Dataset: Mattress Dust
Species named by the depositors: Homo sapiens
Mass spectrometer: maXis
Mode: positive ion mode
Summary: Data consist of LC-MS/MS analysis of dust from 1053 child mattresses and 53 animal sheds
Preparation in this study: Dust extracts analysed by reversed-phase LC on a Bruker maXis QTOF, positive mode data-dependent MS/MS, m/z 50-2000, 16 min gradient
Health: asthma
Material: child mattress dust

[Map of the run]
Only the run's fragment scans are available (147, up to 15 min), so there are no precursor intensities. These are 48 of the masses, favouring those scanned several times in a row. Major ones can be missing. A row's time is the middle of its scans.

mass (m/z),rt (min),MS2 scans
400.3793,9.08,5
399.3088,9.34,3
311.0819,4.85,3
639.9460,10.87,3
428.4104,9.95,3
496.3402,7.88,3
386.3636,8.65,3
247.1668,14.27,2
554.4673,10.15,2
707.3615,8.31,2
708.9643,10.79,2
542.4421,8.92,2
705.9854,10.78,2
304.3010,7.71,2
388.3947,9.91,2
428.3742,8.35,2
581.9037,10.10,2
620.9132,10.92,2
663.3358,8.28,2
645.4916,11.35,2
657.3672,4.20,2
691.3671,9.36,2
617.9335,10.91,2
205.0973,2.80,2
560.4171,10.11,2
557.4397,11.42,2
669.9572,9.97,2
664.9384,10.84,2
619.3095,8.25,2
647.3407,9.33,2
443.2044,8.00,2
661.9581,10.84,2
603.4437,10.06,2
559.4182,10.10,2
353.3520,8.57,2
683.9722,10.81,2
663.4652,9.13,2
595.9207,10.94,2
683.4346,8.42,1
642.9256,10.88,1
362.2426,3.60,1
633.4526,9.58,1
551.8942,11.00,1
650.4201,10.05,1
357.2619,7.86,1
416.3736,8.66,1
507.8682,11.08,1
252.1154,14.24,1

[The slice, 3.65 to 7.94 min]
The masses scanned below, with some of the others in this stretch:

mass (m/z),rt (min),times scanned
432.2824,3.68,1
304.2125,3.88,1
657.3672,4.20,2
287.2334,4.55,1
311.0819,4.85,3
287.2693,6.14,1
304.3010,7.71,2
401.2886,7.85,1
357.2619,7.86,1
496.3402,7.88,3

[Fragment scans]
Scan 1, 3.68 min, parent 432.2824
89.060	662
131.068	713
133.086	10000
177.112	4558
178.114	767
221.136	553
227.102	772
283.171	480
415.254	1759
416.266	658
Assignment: Assigned product ions: 415.254 C18H39O10+, 221.136 C10H21O5+, 133.086 C6H13O3+, 89.060 C4H9O2+. Nonaethylene glycol, OCCOCCOCCOCCOCCOCCOCCOCCOCCO; C18H38O10, [M+NH4]+. No standard was run. Estimated probability 0.90. Class: Organooxygen compounds.
Structure candidates for C18H38O10 [M+NH4]+, most likely first: Nonaethylene glycol, OCCOCCOCCOCCOCCOCCOCCOCCOCCO, p=0.90; not listed, p=0.10

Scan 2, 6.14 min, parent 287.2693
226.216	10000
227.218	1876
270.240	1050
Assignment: Assigned ions: 270.240 C16H32NO2+, 226.216 C14H28NO+. Ion C16H35N2O2+, likely [M+H]+ of C16H34N2O2; structure open. Estimated probability 0.99.
Structure candidates for C16H34N2O2 [M+H]+, most likely first: N-[2-(2-hydroxyethylamino)ethyl]dodecanamide, CCCCCCCCCCCC(=O)NCCNCCO, p=0.47; N-(2-aminoethyl)-N-(2-hydroxyethyl)dodecanamide, CCCCCCCCCCCC(=O)N(CCN)CCO, p=0.05; not listed, p=0.48

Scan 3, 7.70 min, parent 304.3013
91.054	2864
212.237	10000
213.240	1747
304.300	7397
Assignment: [M]+ of C21H38N: Benzododecinium, CCCCCCCCCCCC[N+](C)(C)Cc1ccccc1, or an isomer much like it. Estimated probability 0.97. Class: Benzene and substituted derivatives.

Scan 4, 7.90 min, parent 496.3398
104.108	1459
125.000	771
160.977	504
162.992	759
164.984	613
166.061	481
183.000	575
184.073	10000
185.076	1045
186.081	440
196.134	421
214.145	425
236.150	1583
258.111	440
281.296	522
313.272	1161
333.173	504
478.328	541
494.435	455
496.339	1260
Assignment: lysophosphatidylcholine; LPC 16:0; C24H50NO7P; [M+H]+.

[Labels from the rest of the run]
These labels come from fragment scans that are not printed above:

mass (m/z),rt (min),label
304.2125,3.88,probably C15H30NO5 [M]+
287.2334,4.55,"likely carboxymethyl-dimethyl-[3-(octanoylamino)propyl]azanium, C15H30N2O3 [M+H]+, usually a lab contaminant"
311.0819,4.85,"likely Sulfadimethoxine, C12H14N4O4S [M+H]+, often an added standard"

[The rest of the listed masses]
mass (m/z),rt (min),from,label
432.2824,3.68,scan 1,"Nonaethylene glycol, C18H38O10 [M+NH4]+, usually a lab contaminant"
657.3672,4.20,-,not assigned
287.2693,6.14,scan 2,probably C16H34N2O2 [M+H]+
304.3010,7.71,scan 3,"Benzododecinium or an isomer, C21H38N [M]+, usually a lab contaminant"
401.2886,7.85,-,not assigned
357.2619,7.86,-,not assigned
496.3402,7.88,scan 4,"LPC 16:0, C24H50NO7P [M+H]+"